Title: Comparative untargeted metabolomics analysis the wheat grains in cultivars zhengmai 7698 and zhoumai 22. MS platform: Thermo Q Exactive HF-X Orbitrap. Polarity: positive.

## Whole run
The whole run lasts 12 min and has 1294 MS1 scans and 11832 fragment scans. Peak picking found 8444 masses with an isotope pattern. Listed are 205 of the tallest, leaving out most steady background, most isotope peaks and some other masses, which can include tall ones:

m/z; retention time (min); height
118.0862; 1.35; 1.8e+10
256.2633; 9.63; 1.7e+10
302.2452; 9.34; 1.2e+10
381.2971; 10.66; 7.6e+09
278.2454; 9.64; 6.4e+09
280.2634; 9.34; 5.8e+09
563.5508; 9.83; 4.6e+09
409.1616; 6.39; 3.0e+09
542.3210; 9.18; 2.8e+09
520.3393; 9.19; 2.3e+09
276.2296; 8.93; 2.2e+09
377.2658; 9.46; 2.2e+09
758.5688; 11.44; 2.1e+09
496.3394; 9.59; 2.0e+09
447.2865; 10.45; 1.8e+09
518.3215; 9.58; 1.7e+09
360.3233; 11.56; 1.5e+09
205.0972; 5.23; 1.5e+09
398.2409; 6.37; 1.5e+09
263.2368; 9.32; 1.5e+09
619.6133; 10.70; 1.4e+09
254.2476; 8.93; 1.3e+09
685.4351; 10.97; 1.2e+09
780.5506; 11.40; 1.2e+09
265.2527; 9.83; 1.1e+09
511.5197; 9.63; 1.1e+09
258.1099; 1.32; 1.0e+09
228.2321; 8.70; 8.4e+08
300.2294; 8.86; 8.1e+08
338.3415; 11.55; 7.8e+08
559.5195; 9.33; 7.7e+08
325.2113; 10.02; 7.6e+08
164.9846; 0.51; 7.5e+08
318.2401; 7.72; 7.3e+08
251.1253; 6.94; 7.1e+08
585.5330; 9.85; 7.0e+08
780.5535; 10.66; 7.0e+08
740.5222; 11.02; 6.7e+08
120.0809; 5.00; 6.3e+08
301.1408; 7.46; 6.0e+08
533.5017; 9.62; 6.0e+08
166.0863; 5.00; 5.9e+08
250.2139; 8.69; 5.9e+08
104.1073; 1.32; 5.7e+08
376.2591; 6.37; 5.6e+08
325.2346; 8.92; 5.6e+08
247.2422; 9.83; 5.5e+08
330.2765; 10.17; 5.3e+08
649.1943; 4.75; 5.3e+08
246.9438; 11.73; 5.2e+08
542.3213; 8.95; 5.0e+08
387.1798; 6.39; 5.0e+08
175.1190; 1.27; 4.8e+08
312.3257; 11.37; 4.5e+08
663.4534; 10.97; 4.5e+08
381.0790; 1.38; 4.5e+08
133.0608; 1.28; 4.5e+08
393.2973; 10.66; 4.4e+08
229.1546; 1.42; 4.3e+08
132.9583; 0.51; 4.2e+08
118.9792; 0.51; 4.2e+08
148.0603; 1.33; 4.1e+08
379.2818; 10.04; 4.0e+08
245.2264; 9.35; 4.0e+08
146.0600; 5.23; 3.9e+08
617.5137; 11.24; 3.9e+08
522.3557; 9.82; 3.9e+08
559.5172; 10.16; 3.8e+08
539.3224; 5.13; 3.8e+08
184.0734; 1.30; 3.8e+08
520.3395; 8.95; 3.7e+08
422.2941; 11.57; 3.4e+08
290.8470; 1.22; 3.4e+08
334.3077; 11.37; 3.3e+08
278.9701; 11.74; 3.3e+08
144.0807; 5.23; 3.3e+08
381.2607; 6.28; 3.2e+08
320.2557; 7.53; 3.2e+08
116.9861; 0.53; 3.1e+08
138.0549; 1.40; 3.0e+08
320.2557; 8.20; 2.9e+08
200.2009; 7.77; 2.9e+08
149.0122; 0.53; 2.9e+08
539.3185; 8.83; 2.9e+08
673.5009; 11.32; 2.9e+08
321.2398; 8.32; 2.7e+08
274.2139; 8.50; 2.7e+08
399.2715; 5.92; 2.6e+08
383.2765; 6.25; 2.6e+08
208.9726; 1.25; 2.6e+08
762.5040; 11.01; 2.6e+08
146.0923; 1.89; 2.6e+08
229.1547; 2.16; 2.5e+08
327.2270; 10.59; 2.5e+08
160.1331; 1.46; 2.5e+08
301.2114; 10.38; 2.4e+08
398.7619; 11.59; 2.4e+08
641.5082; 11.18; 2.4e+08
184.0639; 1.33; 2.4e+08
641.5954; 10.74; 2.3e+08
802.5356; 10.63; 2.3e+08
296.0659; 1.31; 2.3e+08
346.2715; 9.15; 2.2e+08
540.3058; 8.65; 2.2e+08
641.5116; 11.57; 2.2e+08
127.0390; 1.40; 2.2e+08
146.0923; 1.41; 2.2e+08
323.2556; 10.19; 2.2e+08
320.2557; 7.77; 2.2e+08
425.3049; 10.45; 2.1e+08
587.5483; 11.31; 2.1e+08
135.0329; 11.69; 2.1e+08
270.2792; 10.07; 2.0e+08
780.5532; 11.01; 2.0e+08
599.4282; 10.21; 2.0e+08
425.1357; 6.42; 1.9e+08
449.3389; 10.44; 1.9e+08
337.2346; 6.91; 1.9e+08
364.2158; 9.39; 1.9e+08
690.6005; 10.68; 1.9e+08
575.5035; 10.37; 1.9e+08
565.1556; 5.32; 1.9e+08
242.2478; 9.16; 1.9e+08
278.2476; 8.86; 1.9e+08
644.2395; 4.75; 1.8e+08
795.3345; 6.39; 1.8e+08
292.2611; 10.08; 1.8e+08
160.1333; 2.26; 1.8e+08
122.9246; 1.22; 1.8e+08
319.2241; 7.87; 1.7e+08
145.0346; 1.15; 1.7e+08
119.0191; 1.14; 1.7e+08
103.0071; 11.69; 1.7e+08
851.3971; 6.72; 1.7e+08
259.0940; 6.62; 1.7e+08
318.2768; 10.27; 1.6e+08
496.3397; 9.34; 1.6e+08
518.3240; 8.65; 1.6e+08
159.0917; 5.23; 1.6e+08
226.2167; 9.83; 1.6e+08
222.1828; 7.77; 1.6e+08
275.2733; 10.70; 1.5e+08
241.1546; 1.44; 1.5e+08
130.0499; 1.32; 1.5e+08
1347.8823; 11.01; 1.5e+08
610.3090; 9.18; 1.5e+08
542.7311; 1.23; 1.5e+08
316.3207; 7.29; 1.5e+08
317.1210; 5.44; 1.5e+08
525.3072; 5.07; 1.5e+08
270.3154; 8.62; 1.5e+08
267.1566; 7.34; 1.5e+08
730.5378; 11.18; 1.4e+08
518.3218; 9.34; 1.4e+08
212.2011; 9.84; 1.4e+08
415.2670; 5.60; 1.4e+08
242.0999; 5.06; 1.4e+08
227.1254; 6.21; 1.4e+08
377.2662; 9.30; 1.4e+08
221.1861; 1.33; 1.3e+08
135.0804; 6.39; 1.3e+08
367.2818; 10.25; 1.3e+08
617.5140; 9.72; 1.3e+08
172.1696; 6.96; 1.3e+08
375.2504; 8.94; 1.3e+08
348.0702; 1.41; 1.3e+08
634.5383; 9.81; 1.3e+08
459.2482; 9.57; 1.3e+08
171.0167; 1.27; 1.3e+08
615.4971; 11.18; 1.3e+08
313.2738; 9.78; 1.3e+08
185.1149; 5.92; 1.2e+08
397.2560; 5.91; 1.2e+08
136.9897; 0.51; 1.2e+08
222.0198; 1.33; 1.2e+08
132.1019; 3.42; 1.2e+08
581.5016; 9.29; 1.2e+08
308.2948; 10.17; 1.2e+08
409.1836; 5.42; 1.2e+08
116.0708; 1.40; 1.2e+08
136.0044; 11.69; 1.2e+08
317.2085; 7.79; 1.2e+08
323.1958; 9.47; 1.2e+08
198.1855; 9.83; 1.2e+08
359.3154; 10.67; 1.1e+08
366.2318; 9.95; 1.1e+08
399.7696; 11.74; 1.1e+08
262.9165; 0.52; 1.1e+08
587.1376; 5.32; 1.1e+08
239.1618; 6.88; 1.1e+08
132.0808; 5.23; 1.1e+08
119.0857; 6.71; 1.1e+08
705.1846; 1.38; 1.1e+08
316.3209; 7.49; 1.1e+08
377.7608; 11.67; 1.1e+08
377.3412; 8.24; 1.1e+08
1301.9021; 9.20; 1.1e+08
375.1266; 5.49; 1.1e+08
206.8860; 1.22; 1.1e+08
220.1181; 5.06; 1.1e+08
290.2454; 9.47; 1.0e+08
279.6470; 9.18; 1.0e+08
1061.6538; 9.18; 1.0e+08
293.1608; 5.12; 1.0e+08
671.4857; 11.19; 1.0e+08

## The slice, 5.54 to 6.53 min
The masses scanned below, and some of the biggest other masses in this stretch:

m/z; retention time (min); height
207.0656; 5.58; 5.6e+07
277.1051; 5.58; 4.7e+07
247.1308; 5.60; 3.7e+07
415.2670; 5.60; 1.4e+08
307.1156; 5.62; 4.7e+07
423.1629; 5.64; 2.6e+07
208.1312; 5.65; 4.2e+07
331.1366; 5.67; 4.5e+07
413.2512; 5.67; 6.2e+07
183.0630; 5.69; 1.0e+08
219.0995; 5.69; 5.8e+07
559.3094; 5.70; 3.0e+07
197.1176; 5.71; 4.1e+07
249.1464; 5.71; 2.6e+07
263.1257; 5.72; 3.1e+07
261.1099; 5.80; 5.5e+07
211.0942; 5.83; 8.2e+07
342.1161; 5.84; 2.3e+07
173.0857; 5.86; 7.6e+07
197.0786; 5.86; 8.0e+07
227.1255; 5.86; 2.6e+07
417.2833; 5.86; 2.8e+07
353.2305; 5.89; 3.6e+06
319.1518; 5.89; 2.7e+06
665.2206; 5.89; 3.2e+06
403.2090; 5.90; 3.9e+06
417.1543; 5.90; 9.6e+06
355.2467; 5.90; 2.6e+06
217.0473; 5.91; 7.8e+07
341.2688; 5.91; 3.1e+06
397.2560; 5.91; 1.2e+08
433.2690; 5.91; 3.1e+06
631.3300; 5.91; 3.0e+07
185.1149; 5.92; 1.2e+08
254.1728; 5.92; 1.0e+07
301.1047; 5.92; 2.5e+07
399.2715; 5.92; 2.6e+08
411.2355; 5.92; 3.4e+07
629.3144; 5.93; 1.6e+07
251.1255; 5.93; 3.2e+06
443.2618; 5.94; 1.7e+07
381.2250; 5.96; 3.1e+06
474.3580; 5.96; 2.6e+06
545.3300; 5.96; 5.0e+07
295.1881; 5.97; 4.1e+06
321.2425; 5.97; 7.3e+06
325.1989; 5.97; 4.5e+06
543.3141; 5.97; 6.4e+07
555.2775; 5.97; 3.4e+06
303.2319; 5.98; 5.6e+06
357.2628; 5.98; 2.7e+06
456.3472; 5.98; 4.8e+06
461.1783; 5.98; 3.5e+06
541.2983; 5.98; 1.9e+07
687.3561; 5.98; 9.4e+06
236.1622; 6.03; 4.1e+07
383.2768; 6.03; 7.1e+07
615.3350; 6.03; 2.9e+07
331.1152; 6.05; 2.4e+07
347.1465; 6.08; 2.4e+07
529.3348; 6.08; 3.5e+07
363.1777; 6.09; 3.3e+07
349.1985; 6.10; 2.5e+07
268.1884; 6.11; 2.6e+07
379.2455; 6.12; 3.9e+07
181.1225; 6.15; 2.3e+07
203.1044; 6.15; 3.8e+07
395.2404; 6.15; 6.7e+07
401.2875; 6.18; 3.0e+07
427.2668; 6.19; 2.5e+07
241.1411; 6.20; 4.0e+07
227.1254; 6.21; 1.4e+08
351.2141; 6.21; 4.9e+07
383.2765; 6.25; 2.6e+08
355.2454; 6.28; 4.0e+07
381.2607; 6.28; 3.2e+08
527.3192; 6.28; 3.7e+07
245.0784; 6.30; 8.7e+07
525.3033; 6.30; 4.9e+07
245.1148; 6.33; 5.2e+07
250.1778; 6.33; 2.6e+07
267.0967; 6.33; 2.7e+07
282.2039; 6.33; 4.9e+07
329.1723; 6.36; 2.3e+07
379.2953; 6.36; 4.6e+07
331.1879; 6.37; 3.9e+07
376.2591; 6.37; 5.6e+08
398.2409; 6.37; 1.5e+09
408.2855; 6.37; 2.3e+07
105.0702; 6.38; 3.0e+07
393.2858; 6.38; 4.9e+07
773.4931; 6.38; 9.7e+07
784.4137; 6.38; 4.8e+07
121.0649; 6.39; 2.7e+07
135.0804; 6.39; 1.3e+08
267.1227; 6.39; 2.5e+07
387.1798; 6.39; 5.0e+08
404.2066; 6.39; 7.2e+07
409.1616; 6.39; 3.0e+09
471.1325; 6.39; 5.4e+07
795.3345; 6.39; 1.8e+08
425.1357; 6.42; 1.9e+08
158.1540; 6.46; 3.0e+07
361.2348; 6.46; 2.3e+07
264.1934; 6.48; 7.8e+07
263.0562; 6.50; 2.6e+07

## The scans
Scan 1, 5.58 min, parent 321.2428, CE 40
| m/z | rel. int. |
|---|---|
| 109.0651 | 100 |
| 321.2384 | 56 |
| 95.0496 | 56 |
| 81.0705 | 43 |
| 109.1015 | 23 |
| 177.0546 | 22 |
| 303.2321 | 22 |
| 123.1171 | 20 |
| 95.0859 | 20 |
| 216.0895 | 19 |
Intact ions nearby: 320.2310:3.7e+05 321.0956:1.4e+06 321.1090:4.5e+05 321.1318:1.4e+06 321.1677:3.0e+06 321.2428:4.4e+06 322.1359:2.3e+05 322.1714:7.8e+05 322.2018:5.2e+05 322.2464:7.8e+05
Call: C20H33O3+; most likely C20H32O3 as [M+H]+. No structure assigned.
Peak formulas, by exact mass:
  81.0705 = C6H9+
  95.0496 = C6H7O+
  95.0859 = C7H11+
  109.0651 = C7H9O+
  109.1015 = C8H13+
  123.1171 = C9H15+ loss of C11H18O3
  303.2321 = C20H31O2+ loss of H2O

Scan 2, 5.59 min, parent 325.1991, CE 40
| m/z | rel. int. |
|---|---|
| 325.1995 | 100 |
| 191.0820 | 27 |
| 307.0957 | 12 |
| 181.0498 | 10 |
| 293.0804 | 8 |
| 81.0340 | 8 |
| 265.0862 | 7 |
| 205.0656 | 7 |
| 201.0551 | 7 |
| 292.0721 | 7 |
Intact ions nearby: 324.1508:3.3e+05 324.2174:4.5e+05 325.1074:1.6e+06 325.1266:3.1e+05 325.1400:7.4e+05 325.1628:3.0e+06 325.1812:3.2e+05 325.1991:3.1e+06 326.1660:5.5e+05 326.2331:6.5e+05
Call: By mass alone: 81.0340 C5H5O+. The spectrum may be mixed.

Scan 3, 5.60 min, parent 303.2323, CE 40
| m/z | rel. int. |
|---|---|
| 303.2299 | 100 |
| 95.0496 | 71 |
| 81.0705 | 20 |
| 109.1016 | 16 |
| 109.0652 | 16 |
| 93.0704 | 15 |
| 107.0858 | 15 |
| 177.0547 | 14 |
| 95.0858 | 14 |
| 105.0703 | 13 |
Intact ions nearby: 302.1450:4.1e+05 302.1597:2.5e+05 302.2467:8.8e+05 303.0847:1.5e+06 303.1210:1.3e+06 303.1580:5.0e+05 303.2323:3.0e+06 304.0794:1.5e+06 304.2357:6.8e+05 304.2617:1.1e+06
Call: Candidate ion formulas, none certain: C20H31O2+, score 0.91. Assuming C20H31O2+: peaks explained: 109.1016 C8H13+, 109.0652 C7H9O+, 107.0858 C8H11+, 105.0703 C8H9+, 95.0858 C7H11+, 95.0496 C6H7O+, 93.0704 C7H9+, 81.0705 C6H9+. The spectrum may be mixed.

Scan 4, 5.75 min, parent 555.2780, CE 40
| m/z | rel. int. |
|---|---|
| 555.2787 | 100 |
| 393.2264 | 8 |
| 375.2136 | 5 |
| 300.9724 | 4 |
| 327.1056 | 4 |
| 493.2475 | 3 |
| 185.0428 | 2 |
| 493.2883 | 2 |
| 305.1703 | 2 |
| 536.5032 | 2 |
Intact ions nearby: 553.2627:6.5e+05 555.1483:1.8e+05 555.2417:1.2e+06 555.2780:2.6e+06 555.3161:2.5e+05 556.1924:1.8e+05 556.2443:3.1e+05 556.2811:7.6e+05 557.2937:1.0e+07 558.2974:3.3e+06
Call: Mass differences fit C6H10O5 to 393.2264. Candidate ion formulas, none certain: C26H44N4O5PS+, score 0.22.

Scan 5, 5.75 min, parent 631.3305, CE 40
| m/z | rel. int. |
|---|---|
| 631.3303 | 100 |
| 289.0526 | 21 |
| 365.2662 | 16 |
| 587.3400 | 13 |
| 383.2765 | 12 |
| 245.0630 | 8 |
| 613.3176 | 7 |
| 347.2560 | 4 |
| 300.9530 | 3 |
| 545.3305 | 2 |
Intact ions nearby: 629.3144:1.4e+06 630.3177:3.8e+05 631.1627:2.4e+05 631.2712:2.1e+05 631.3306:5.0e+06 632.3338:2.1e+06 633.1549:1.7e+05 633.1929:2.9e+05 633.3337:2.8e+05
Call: C29H52NaO13+; most likely C29H52O13 as [M+Na]+. No structure assigned.
Peak formulas, by exact mass:
  245.0630 = C8H14NaO7+
  289.0526 = C9H14NaO9+
  347.2560 = C20H36NaO3+
  365.2662 = C20H38NaO4+
  383.2765 = C20H40NaO5+
  545.3305 = C26H50NaO10+ loss of C3H2O3
  587.3400 = C28H52NaO11+ loss of CO2
  631.3303 = precursor

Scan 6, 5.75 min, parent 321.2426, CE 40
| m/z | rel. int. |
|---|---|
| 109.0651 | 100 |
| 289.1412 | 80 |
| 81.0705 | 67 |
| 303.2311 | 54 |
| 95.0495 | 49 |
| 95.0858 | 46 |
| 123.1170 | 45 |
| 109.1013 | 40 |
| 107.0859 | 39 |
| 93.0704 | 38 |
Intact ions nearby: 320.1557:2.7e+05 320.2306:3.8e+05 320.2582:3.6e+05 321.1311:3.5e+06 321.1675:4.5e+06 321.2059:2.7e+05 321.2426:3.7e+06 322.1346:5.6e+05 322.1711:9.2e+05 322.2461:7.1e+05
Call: C20H33O3+; most likely C20H32O3 as [M+H]+. No structure assigned. The spectrum may be mixed.
Peak formulas, by exact mass:
  81.0705 = C6H9+
  93.0704 = C7H9+
  95.0495 = C6H7O+
  95.0858 = C7H11+
  107.0859 = C8H11+
  109.0651 = C7H9O+
  109.1013 = C8H13+
  123.1170 = C9H15+ loss of C11H18O3

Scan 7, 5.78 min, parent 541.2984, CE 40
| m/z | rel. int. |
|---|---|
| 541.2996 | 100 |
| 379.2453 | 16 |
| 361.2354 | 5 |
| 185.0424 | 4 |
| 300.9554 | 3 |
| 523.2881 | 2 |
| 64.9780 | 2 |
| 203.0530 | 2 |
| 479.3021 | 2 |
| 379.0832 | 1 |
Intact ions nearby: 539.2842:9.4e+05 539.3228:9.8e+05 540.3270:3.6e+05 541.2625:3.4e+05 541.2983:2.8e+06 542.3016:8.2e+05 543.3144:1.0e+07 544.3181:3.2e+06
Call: C26H46NaO10+; most likely C26H46O10 as [M+Na]+. No structure assigned.
Peak formulas, by exact mass:
  185.0424 = C6H10NaO5+
  203.0530 = C6H12NaO6+
  361.2354 = C20H34NaO4+ loss of C6H12O6
  379.2453 = C20H36NaO5+ loss of C6H10O5
  523.2881 = C26H44NaO9+ loss of H2O
  541.2996 = precursor

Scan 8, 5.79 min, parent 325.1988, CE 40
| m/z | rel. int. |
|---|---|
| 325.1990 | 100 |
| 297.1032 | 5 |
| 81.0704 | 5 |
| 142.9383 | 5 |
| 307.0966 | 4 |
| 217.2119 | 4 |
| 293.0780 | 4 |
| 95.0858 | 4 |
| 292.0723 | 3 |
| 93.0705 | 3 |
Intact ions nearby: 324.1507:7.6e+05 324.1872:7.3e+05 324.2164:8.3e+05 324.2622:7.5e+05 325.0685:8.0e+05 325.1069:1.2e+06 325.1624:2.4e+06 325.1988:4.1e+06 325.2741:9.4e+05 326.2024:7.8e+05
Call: By mass alone: 95.0858 C7H11+, 93.0705 C7H9+, 81.0704 C6H9+. The spectrum may be mixed.

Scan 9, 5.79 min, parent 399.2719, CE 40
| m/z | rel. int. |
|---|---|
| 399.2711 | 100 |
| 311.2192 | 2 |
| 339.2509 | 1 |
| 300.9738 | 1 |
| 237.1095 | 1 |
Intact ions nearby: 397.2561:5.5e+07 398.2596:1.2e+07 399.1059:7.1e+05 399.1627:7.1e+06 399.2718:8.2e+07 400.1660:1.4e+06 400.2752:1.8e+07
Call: Tentative composition C20H40NaO6+.
Peak formulas, by exact mass:
  311.2192 = C16H32NaO4+ loss of C4H8O2
  339.2509 = C18H36NaO4+ loss of C2H4O2
  399.2711 = precursor

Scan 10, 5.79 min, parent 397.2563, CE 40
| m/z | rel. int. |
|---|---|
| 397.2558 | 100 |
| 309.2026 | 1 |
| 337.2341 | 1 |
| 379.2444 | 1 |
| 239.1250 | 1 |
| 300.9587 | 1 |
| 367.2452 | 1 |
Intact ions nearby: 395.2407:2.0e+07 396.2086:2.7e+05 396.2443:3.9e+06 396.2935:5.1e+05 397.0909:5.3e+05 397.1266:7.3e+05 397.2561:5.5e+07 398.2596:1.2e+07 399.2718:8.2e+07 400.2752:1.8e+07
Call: Tentative composition C20H38NaO6+. A better scan would help confirm this.

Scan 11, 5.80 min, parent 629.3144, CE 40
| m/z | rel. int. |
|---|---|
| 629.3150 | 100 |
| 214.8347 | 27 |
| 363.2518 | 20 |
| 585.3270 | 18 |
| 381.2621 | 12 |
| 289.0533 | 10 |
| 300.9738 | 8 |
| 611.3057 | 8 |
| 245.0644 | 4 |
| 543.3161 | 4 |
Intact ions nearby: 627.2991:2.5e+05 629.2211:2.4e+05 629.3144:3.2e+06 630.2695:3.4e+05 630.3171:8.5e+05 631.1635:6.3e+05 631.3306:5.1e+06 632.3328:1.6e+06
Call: Tentative composition C29H50NaO13+.
Peak formulas, by exact mass:
  245.0644 = C8H14NaO7+
  289.0533 = C9H14NaO9+
  363.2518 = C20H36NaO4+
  381.2621 = C20H38NaO5+
  543.3161 = C26H48NaO10+ loss of C3H2O3
  585.3270 = C28H50NaO11+ loss of CO2
  611.3057 = C29H48NaO12+ loss of H2O
  629.3150 = precursor

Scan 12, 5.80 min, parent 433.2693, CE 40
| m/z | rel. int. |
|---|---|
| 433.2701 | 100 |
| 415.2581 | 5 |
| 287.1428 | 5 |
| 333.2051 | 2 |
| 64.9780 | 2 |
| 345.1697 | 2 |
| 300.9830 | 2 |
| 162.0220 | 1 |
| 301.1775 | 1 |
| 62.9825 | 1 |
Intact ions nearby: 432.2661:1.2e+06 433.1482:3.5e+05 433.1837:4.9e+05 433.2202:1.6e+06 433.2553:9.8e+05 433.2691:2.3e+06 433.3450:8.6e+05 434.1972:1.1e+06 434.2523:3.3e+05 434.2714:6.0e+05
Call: Not annotated. The spectrum may be mixed.

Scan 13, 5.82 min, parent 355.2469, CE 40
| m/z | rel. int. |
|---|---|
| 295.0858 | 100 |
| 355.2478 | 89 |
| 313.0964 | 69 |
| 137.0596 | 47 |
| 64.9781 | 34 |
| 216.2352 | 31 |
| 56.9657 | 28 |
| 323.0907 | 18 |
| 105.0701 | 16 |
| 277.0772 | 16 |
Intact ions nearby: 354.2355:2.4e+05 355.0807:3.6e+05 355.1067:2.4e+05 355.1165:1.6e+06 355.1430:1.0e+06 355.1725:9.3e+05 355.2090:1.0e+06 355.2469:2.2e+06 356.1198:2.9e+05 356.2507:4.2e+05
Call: Tentative composition C20H35O5+. Another ion of the same compound would help confirm this. The spectrum may be mixed.

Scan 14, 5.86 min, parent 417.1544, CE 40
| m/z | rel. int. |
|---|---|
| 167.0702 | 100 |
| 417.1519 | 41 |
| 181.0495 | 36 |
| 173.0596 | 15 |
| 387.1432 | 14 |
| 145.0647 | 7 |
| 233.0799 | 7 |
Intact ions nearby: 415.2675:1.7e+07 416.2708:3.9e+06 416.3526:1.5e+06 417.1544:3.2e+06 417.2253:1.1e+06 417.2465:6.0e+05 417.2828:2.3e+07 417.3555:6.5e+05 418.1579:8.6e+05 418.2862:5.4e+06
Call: The ion is C22H25O8+. Class: Furanoid lignans.
Peak formulas, by exact mass:
  145.0647 = C10H9O+
  167.0702 = C9H11O3+
  173.0596 = C11H9O2+
  181.0495 = C9H9O4+
  417.1519 = precursor
Candidates for C22H26O9 [M+H-H2O]+, with the chance of each:
  0.34 Ciwujiatone, COc1cc(C(=O)C2COC(c3cc(OC)c(O)c(OC)c3)C2CO)cc(OC)c1O
  0.66 something else

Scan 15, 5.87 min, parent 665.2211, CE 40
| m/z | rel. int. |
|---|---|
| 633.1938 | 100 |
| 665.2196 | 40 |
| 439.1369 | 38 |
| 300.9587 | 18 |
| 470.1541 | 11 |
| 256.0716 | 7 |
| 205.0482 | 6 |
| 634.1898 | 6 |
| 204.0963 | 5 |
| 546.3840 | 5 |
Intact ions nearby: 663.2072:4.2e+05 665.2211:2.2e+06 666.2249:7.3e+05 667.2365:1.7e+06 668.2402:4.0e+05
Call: C33H38NaO13+; most likely C33H38O13 as [M+Na]+. No structure assigned.
Peak formulas, by exact mass:
  205.0482 = C9H10NaO4+
  439.1369 = C22H24NaO8+
  470.1541 = C23H27NaO9+•
  633.1938 = C32H34NaO12+ loss of CH4O
  665.2196 = precursor

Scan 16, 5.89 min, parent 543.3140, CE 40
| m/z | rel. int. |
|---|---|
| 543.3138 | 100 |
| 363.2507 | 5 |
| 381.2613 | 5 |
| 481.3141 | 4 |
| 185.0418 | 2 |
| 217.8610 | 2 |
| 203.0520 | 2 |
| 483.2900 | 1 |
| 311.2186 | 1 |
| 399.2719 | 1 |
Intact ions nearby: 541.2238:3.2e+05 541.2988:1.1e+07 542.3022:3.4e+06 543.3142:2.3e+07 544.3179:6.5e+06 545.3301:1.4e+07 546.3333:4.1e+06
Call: C26H48NaO10+; most likely C26H48O10 as [M+Na]+. No structure assigned.
Peak formulas, by exact mass:
  185.0418 = C6H10NaO5+
  363.2507 = C20H36NaO4+ loss of C6H12O6
  381.2613 = C20H38NaO5+ loss of C6H10O5
  399.2719 = C20H40NaO6+ loss of C6H8O4
  481.3141 = C25H46NaO7+ loss of CH2O3
  543.3138 = precursor

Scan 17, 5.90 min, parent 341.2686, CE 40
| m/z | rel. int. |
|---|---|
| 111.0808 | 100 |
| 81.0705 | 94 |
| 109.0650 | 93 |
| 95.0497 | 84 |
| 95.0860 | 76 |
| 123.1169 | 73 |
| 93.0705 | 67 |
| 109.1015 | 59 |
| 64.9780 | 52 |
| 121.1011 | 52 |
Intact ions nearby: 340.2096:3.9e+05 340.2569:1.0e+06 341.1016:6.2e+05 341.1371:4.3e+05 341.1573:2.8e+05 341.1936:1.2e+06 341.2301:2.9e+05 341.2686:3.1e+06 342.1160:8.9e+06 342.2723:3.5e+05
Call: The ion is C20H37O4+.
Peak formulas, by exact mass:
  81.0705 = C6H9+
  93.0705 = C7H9+
  95.0497 = C6H7O+
  95.0860 = C7H11+
  109.0650 = C7H9O+
  109.1015 = C8H13+
  111.0808 = C7H11O+
  121.1011 = C9H13+
  123.1169 = C9H15+

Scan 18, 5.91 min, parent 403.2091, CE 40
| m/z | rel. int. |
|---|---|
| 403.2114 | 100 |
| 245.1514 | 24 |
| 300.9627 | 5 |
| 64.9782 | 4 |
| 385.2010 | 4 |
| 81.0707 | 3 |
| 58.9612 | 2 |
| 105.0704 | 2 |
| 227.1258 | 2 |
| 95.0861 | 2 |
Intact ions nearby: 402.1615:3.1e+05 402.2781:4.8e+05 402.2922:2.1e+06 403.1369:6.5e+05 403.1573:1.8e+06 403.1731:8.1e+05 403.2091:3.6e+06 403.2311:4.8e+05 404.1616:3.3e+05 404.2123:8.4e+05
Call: C21H32NaO6+; most likely C21H32O6 as [M+Na]+. No structure assigned.
Peak formulas, by exact mass:
  81.0707 = C6H9+
  95.0861 = C7H11+
  105.0704 = C8H9+
  227.1258 = C10H20NaO4+ loss of C11H12O2
  245.1514 = C14H22NaO2+ loss of C7H10O4
  385.2010 = C21H30NaO5+ loss of H2O
  403.2114 = precursor

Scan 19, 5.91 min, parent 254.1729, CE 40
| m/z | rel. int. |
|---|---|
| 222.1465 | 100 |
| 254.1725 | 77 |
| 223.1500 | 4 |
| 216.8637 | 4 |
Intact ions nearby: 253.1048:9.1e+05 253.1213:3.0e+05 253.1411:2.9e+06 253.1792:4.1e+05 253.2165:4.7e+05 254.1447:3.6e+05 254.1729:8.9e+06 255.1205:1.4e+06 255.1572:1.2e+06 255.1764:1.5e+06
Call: The ion is C12H25NNaO3+. Another ion of the same compound would help confirm this.
Peak formulas, by exact mass:
  222.1465 = C11H21NNaO2+ loss of CH4O
  254.1725 = precursor

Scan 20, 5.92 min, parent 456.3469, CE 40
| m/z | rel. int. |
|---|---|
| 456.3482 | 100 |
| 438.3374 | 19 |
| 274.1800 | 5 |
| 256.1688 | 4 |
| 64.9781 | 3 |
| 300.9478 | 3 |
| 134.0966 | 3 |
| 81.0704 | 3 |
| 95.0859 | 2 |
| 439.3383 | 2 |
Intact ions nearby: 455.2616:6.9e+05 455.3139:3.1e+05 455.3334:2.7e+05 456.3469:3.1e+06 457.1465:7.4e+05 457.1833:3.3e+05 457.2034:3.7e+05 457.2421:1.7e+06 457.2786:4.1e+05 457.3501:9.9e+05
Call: Tentative composition C29H46NO3+.
Peak formulas, by exact mass:
  81.0704 = C6H9+
  95.0859 = C7H11+
  134.0966 = C9H12N+
  274.1800 = C17H24NO2+ loss of C12H22O
  438.3374 = C29H44NO2+ loss of H2O
  456.3482 = precursor

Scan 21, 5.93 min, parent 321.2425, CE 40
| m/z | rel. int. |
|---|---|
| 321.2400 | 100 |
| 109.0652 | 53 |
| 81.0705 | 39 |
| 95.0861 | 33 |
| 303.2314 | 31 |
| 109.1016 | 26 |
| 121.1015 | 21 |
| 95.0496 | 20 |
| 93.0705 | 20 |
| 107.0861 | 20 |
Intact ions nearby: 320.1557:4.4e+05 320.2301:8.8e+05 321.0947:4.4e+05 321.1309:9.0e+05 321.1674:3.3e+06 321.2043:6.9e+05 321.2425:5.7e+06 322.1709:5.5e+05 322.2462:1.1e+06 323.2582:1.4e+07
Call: C20H33O3+; most likely C20H32O3 as [M+H]+. No structure assigned.
Peak formulas, by exact mass:
  81.0705 = C6H9+
  93.0705 = C7H9+
  95.0496 = C6H7O+
  95.0861 = C7H11+
  107.0861 = C8H11+
  109.0652 = C7H9O+
  109.1016 = C8H13+
  121.1015 = C9H13+
  321.2400 = precursor

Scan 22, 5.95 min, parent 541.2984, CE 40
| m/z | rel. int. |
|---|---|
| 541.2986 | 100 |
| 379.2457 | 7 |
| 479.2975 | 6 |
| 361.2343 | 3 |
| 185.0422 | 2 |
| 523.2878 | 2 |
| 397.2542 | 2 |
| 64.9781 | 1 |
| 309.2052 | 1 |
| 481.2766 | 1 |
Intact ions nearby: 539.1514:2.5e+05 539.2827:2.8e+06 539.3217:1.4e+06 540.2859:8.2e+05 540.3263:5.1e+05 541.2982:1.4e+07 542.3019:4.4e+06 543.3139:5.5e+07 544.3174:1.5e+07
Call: C26H46NaO10+; most likely C26H46O10 as [M+Na]+. No structure assigned.
Peak formulas, by exact mass:
  185.0422 = C6H10NaO5+
  309.2052 = C16H30NaO4+
  379.2457 = C20H36NaO5+ loss of C6H10O5
  479.2975 = C25H44NaO7+ loss of CH2O3
  481.2766 = C24H42NaO8+ loss of C2H4O2
  523.2878 = C26H44NaO9+ loss of H2O
  541.2986 = precursor

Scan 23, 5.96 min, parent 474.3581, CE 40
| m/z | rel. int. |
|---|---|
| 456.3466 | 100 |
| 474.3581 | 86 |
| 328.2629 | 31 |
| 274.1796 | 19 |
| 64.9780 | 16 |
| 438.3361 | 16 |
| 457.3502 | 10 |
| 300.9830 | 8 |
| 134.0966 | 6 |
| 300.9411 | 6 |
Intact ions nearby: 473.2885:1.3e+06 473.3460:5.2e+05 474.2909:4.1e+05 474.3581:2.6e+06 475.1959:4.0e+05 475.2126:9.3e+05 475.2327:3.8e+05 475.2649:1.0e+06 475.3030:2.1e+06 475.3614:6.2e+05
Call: Tentative composition C29H48NO4+.
Peak formulas, by exact mass:
  134.0966 = C9H12N+
  438.3361 = C29H44NO2+ loss of 2 H2O
  456.3466 = C29H46NO3+ loss of H2O
  474.3581 = precursor

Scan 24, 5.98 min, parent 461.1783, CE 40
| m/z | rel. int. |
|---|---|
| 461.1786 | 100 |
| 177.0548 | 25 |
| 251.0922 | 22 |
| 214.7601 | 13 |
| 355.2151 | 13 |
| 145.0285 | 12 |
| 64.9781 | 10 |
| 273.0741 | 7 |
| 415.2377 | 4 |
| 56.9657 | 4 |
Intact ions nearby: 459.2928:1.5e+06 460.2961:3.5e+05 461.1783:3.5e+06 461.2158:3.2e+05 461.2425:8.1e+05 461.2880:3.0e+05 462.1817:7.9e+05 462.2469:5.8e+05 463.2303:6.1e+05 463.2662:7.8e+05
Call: C22H30NaO9+; most likely C22H30O9 as [M+Na]+. No structure assigned. Class: Cinnamic acids and derivatives.
Peak formulas, by exact mass:
  145.0285 = C9H5O2+
  177.0548 = C10H9O3+
  251.0922 = C13H15O5+
  273.0741 = C13H14NaO5+ loss of C9H16O4
  461.1786 = precursor

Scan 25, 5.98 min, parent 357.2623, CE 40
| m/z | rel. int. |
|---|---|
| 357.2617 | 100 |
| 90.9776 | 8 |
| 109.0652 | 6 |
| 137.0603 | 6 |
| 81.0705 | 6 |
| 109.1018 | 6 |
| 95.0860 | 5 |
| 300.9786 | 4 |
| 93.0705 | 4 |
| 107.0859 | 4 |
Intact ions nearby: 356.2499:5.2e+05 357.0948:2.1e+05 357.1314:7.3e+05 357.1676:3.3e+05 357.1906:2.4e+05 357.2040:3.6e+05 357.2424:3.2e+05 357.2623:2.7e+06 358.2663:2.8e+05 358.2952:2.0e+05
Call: By mass alone: 109.1018 C8H13+, 109.0652 C7H9O+, 107.0859 C8H11+, 95.0860 C7H11+, 93.0705 C7H9+, 81.0705 C6H9+.

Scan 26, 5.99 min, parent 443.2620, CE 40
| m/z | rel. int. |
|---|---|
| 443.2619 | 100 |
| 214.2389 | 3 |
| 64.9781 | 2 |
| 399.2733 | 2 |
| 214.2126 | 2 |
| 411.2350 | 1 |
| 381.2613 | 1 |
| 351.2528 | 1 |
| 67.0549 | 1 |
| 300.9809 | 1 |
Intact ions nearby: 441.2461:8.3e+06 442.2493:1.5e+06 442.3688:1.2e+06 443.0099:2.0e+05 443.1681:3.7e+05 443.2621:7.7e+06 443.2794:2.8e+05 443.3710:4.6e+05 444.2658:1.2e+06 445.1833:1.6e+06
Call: Mass differences fit CO2 to 399.2733. By mass alone: 67.0549 C5H7+.

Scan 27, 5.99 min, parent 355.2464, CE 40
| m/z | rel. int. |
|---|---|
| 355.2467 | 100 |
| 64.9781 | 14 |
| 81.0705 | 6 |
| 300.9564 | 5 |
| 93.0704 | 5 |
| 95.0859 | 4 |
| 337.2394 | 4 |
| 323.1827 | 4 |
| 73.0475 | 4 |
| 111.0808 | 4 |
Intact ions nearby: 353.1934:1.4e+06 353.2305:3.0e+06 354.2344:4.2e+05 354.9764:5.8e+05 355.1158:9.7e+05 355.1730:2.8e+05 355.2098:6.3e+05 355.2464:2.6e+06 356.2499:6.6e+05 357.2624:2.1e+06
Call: By mass alone: 111.0808 C7H11O+, 95.0859 C7H11+, 93.0704 C7H9+, 81.0705 C6H9+.

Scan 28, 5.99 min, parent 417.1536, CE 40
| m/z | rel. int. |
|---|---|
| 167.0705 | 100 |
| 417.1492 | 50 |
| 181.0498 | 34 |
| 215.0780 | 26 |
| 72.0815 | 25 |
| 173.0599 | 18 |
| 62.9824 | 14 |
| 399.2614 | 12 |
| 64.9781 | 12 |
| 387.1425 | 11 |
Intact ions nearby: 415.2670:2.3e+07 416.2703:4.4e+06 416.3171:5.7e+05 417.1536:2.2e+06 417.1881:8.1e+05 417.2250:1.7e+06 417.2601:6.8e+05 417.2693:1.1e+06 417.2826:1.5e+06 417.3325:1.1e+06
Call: Tentative composition C22H25O8+. A better scan would help confirm this. The spectrum may be mixed.
Peak formulas, by exact mass:
  167.0705 = C9H11O3+
  173.0599 = C11H9O2+
  181.0498 = C9H9O4+

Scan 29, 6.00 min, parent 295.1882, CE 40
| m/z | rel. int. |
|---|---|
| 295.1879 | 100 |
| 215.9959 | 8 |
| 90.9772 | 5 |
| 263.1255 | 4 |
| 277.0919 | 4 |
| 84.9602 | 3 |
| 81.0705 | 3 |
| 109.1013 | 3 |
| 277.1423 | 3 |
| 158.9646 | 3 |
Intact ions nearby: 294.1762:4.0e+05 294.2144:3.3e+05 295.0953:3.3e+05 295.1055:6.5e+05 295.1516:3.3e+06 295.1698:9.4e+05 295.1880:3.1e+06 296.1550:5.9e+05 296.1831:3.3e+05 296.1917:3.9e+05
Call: By mass alone: 109.1013 C8H13+, 81.0705 C6H9+. The spectrum may be mixed.

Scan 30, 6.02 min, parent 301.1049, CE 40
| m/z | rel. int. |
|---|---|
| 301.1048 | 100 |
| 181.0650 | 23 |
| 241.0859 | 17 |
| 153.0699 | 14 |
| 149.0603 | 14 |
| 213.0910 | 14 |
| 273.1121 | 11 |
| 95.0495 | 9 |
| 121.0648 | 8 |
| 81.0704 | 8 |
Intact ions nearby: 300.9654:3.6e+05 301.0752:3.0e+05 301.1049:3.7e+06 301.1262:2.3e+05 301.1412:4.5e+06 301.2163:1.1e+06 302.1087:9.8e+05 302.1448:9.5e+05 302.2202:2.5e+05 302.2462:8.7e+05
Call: Tentative composition C15H18NaO5+. A better scan would help confirm this. The spectrum may be mixed.
Peak formulas, by exact mass:
  81.0704 = C6H9+
  95.0495 = C6H7O+
  121.0648 = C8H9O+ loss of C7H9NaO4
  149.0603 = C9H9O2+ loss of C6H9NaO3
  153.0699 = C12H9+
  181.0650 = C13H9O+
  213.0910 = C14H13O2+
  241.0859 = C15H13O3+
  301.1048 = precursor

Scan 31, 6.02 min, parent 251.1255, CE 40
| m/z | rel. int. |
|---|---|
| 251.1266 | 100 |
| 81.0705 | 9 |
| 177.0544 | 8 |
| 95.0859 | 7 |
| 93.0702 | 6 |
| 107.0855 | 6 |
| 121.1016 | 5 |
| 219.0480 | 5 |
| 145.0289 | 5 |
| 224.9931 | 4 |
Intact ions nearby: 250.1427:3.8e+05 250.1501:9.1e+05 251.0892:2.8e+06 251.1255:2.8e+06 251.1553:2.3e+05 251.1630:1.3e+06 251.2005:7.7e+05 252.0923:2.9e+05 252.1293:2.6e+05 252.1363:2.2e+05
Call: The ion is C12H20NaO4+. Another ion of the same compound would help confirm this.
Peak formulas, by exact mass:
  81.0705 = C6H9+ loss of C6H11NaO4
  93.0702 = C7H9+ loss of C5H11NaO4
  95.0859 = C7H11+ loss of C5H9NaO4
  107.0855 = C8H11+ loss of C4H9NaO4
  121.1016 = C9H13+ loss of C3H7NaO4
  251.1266 = precursor

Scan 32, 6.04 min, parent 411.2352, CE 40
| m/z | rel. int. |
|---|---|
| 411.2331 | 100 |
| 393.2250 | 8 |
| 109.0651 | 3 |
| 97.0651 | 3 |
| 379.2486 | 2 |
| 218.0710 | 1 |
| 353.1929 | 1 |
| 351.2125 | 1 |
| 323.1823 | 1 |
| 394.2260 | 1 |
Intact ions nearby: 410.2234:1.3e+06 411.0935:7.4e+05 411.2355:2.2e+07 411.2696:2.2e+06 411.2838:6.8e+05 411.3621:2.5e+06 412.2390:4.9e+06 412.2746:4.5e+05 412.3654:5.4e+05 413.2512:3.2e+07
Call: Mass differences fit H2O to 393.2250. By mass alone: 109.0651 C7H9O+, 97.0651 C6H9O+. Candidate ion formulas, none certain: C17H35N2O9+, score 0.14.

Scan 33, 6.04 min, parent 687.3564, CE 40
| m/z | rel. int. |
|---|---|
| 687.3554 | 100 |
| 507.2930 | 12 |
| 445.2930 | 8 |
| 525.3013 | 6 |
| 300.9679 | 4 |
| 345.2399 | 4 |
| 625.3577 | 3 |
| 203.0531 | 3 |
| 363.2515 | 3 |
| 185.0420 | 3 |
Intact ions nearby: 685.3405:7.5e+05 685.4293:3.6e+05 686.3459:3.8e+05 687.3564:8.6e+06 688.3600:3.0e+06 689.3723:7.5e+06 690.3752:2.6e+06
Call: C32H56NaO14+; most likely C32H56O14 as [M+Na]+. No structure assigned. Class: Prenol lipids.
Peak formulas, by exact mass:
  185.0420 = C6H10NaO5+
  203.0531 = C6H12NaO6+
  345.2399 = C20H34NaO3+
  363.2515 = C20H36NaO4+
  445.2930 = C25H42NaO5+
  507.2930 = C26H44NaO8+ loss of C6H12O6
  625.3577 = C31H54NaO11+ loss of CH2O3
  687.3554 = precursor

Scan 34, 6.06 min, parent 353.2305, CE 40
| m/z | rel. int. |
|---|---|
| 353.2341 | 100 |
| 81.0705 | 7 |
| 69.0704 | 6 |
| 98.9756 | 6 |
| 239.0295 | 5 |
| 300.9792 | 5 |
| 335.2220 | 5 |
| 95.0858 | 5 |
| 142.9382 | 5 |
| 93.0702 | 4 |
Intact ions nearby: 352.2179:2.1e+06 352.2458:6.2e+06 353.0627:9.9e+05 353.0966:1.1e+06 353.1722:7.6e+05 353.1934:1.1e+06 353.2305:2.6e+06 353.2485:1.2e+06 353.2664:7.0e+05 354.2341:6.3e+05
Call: Tentative composition C20H33O5+. A better scan would help confirm this. The spectrum may be mixed.
Peak formulas, by exact mass:
  69.0704 = C5H9+
  81.0705 = C6H9+
  93.0702 = C7H9+
  95.0858 = C7H11+
  335.2220 = C20H31O4+ loss of H2O
  353.2341 = precursor

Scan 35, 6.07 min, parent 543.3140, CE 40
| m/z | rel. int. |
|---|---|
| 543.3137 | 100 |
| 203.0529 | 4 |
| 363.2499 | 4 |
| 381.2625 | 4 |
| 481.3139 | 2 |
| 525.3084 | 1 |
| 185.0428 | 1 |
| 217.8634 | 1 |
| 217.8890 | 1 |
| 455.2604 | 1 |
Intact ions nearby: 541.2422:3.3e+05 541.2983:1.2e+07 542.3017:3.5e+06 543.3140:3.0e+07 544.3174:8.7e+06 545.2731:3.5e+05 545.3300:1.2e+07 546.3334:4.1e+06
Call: C26H48NaO10+; most likely C26H48O10 as [M+Na]+. No structure assigned.
Peak formulas, by exact mass:
  185.0428 = C6H10NaO5+
  203.0529 = C6H12NaO6+
  381.2625 = C20H38NaO5+ loss of C6H10O5
  481.3139 = C25H46NaO7+ loss of CH2O3
  543.3137 = precursor

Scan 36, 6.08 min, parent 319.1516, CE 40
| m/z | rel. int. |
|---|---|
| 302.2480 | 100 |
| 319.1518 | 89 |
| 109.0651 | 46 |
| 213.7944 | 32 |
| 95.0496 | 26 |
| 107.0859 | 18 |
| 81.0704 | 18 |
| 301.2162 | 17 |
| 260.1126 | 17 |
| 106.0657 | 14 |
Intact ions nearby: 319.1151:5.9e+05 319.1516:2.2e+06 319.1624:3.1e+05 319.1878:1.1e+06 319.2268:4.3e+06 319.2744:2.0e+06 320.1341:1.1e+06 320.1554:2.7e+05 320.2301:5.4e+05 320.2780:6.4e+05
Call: By mass alone: 109.0651 C7H9O+, 107.0859 C8H11+, 106.0657 C7H8N+, 95.0496 C6H7O+, 81.0704 C6H9+. The spectrum may be mixed.

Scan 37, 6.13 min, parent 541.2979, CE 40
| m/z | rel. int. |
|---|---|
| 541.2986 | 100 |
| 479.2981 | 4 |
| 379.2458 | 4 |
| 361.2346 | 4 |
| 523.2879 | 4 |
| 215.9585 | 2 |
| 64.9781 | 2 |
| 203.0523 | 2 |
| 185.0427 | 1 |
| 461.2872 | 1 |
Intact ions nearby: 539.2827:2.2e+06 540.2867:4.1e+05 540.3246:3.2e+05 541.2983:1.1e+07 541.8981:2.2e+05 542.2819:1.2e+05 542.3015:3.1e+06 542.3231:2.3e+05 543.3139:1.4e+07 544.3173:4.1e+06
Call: C26H46NaO10+; most likely C26H46O10 as [M+Na]+. No structure assigned.
Peak formulas, by exact mass:
  185.0427 = C6H10NaO5+
  203.0523 = C6H12NaO6+
  361.2346 = C20H34NaO4+ loss of C6H12O6
  379.2458 = C20H36NaO5+ loss of C6H10O5
  461.2872 = C25H42NaO6+ loss of CH4O4
  479.2981 = C25H44NaO7+ loss of CH2O3
  523.2879 = C26H44NaO9+ loss of H2O
  541.2986 = precursor

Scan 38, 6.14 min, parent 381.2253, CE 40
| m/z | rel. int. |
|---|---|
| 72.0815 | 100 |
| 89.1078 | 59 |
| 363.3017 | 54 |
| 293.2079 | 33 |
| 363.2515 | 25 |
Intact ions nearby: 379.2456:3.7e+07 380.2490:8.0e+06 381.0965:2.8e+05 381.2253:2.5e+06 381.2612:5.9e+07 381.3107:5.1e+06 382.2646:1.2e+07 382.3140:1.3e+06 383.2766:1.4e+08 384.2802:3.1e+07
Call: Tentative composition C19H34NaO6+. This spectrum alone may not be enough to confirm it. The spectrum may be mixed.

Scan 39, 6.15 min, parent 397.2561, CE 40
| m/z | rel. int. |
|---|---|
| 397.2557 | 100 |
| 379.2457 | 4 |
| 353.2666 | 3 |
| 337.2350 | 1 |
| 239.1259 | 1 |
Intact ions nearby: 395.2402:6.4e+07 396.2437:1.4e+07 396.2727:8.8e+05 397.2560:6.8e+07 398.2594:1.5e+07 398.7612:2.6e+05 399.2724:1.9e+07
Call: C20H38NaO6+; most likely C20H38O6 as [M+Na]+. No structure assigned.
Peak formulas, by exact mass:
  239.1259 = C11H20NaO4+ loss of C9H18O2
  337.2350 = C18H34NaO4+ loss of C2H4O2
  353.2666 = C19H38NaO4+ loss of CO2
  379.2457 = C20H36NaO5+ loss of H2O
  397.2557 = precursor

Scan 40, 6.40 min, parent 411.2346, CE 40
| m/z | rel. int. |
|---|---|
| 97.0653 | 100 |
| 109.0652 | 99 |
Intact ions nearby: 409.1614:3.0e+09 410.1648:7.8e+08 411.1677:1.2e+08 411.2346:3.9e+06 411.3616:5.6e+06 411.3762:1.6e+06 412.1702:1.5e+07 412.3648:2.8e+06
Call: Tentative composition C20H36NaO7+. Another ion of the same compound would help confirm this. The spectrum may be mixed.
Peak formulas, by exact mass:
  97.0653 = C6H9O+
  109.0652 = C7H9O+

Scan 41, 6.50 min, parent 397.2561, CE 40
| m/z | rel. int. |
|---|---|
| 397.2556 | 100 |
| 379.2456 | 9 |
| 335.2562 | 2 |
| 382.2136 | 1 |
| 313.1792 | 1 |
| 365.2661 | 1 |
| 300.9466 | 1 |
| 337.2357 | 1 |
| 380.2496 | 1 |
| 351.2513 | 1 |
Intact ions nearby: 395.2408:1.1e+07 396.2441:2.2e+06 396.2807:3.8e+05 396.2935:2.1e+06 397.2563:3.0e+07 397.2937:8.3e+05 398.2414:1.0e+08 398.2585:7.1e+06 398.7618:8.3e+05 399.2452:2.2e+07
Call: C20H38NaO6+; most likely C20H38O6 as [M+Na]+. No structure assigned.
Peak formulas, by exact mass:
  335.2562 = C19H36NaO3+ loss of CH2O3
  337.2357 = C18H34NaO4+ loss of C2H4O2
  351.2513 = C19H36NaO4+ loss of CH2O2
  379.2456 = C20H36NaO5+ loss of H2O
  397.2556 = precursor

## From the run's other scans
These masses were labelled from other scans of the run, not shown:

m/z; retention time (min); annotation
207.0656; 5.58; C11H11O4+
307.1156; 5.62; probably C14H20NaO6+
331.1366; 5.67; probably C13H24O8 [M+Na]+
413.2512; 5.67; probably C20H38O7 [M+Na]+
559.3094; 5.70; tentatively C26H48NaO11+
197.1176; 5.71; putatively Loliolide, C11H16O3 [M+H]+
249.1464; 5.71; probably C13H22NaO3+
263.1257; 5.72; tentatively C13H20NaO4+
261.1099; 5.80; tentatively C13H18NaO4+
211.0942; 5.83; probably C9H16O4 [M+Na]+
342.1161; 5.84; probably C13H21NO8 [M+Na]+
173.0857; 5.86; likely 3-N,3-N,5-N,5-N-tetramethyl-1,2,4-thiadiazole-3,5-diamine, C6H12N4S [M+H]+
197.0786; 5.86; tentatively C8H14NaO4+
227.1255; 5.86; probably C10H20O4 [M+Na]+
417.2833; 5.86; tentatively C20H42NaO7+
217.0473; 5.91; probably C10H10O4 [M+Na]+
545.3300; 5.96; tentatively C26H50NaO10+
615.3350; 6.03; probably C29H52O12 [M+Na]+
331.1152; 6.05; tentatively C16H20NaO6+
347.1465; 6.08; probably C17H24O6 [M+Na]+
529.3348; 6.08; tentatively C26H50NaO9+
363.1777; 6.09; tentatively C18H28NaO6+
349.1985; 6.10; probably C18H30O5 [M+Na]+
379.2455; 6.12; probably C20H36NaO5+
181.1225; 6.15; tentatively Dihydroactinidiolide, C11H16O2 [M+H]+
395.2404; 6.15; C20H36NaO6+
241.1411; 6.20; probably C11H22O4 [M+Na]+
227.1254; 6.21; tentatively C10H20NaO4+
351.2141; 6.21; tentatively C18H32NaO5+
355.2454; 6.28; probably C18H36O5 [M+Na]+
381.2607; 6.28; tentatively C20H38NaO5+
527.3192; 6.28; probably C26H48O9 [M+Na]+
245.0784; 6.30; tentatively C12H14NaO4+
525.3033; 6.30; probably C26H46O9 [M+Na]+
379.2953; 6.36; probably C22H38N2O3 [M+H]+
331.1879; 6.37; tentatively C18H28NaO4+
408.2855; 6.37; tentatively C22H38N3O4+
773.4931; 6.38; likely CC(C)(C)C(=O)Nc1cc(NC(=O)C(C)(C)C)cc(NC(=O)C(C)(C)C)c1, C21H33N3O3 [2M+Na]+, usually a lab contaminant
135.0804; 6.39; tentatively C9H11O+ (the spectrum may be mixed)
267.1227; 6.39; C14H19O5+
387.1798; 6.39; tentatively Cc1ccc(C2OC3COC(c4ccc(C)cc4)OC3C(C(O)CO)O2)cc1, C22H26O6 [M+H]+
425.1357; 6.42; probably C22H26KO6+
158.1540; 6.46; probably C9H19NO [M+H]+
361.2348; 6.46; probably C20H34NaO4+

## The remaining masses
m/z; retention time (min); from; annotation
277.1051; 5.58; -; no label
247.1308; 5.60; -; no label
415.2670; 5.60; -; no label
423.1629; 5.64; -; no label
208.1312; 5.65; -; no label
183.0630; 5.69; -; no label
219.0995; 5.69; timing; probably [M+Na]+ of the molecule that gives 197.1176 (putatively Loliolide)
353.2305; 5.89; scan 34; tentatively C20H33O5+ (the spectrum may be mixed)
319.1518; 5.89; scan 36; no label
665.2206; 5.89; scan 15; probably C33H38O13 [M+Na]+
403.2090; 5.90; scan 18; probably C21H32O6 [M+Na]+
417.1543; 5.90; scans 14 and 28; C22H25O8+
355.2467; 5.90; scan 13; tentatively C20H35O5+ (the spectrum may be mixed)
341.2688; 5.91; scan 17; C20H37O4+
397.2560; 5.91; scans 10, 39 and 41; probably C20H38O6 [M+Na]+
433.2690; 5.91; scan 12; no label
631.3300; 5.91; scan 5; probably C29H52O13 [M+Na]+
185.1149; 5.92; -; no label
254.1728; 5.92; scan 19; probably C12H25NNaO3+
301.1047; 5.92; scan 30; tentatively C15H18NaO5+ (the spectrum may be mixed)
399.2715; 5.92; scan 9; tentatively C20H40NaO6+
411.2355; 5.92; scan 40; tentatively C20H36NaO7+ (the spectrum may be mixed)
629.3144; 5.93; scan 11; tentatively C29H50NaO13+
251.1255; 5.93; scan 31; probably C12H20NaO4+
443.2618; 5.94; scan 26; no label
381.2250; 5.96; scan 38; tentatively C19H34NaO6+ (the spectrum may be mixed)
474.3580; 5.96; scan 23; tentatively C29H48NO4+
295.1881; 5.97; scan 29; no label
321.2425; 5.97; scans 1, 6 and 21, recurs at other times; probably C20H32O3 [M+H]+ (perhaps background, or a peak's tail)
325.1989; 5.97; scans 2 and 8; no label
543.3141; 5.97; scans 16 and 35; probably C26H48O10 [M+Na]+
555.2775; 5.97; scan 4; no label
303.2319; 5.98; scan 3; no label
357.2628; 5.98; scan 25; no label
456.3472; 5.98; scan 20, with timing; C29H46NO3+, probably an in-source fragment of the molecule that gives 474.3580 (tentatively C29H48NO4+)
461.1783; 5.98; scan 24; probably C22H30O9 [M+Na]+
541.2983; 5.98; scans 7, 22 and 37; probably C26H46O10 [M+Na]+
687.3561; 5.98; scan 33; probably C32H56O14 [M+Na]+
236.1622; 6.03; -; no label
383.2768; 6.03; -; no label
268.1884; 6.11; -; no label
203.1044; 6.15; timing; probably [M+Na]+ of the molecule that gives 181.1225 (tentatively Dihydroactinidiolide)
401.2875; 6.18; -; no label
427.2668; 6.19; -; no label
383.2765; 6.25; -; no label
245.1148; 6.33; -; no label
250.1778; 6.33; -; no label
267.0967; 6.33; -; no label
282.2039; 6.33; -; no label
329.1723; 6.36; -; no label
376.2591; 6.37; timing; probably [M+H]+ of the molecule that gives 773.4931 (C21H33N3O3), usually a lab contaminant
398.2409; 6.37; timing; probably [M+Na]+ of the molecule that gives 773.4931 (C21H33N3O3), usually a lab contaminant
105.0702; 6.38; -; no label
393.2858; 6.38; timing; probably [M+NH4]+ of the molecule that gives 773.4931 (C21H33N3O3), usually a lab contaminant
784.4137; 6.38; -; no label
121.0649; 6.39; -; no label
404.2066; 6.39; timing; probably [M+NH4]+ of the molecule that gives 387.1798 (C22H26O6)
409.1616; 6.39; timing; probably [M+Na]+ of the molecule that gives 387.1798 (C22H26O6)
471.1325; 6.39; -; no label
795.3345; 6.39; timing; probably [2M+Na]+ of the molecule that gives 387.1798 (C22H26O6)
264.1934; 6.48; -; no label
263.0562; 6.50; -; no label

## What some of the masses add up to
- At 5.71 min, 2 masses probably come from one molecule, putatively Loliolide (C11H16O3): 197.1176 [M+H]+ and 219.0995 [M+Na]+.
- At 6.15 min, 2 masses probably come from one molecule, tentatively Dihydroactinidiolide (C11H16O2): 181.1225 [M+H]+ and 203.1044 [M+Na]+.
- At 6.38 min, 4 masses probably come from one molecule, likely CC(C)(C)C(=O)Nc1cc(NC(=O)C(C)(C)C)cc(NC(=O)C(C)(C)C)c1 (C21H33N3O3), usually a lab contaminant: 773.4931 [2M+Na]+, 376.2591 [M+H]+, 398.2409 [M+Na]+ and 393.2858 [M+NH4]+.
- At 6.39 min, 4 masses probably come from one molecule, tentatively Cc1ccc(C2OC3COC(c4ccc(C)cc4)OC3C(C(O)CO)O2)cc1 (C22H26O6): 387.1798 [M+H]+, 409.1616 [M+Na]+, 404.2066 [M+NH4]+ and 795.3345 [2M+Na]+.